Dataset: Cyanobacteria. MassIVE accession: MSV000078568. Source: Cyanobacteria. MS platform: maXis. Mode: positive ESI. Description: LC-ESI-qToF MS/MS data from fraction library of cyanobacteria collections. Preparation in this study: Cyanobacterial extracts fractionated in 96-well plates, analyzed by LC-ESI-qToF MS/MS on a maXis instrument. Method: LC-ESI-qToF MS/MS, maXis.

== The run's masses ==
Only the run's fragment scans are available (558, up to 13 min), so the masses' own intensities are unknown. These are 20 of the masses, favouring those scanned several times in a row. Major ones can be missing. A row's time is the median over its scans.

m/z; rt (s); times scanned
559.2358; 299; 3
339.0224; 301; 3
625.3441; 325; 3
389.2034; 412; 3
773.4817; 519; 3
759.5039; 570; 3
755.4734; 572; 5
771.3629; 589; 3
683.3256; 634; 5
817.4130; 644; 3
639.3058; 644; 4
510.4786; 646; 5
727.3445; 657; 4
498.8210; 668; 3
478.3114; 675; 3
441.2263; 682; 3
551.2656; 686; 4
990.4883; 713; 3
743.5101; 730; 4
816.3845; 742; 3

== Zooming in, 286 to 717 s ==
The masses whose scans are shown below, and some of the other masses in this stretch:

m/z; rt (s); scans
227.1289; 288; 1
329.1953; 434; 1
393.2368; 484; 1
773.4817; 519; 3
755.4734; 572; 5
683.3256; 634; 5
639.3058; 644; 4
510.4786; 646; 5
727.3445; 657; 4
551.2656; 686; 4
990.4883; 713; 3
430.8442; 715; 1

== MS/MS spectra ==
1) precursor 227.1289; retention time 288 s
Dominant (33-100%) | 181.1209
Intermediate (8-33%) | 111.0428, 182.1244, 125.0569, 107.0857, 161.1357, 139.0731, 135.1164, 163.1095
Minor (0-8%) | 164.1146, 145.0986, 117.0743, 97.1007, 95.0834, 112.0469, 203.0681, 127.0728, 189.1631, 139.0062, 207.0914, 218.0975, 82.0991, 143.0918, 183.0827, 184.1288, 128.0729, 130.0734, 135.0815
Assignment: Tentative composition C12H19O4+.
Annotated peaks: 97.1007: C7H13+ loss of C5H6O4; 107.0857: C8H11+ loss of C4H8O4; 111.0428: C6H7O2+ loss of C6H12O2; 135.1164: C10H15+ loss of C2H4O4; 181.1209: C11H17O2+ loss of CH2O2

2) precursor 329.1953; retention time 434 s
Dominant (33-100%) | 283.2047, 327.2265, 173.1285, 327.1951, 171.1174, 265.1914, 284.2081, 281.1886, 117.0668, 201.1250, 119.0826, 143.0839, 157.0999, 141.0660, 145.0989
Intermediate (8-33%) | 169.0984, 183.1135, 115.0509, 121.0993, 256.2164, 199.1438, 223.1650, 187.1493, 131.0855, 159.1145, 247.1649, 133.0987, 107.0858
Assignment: Tentative composition C17H29O6+. This spectrum alone may not be enough to confirm it. Much of the strong signal is not assigned to this ion.

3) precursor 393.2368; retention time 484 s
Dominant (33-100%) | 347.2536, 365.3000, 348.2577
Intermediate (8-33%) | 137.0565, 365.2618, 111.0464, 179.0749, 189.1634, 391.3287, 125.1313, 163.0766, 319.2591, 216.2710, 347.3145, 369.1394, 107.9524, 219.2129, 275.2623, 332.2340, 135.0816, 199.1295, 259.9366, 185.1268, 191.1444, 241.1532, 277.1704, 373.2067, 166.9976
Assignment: Tentative composition C24H34NaO3+. This ion alone may not settle the call. Much of the strong signal is not assigned to this ion.

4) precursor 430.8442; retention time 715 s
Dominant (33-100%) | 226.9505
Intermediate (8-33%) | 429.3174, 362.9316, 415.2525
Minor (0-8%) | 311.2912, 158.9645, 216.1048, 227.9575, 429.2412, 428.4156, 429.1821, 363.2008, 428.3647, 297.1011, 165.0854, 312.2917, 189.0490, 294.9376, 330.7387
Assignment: Likely inorganic or metal-containing ion.

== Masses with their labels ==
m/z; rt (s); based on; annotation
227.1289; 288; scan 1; tentatively C12H19O4+
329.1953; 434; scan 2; tentatively C17H29O6+ (the spectrum may be mixed)
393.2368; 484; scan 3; tentatively C24H34NaO3+ (the spectrum may be mixed)
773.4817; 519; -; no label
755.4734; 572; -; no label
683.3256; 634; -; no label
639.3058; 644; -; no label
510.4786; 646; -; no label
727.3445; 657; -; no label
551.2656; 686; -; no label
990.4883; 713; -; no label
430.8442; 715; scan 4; probably an inorganic or metal-containing ion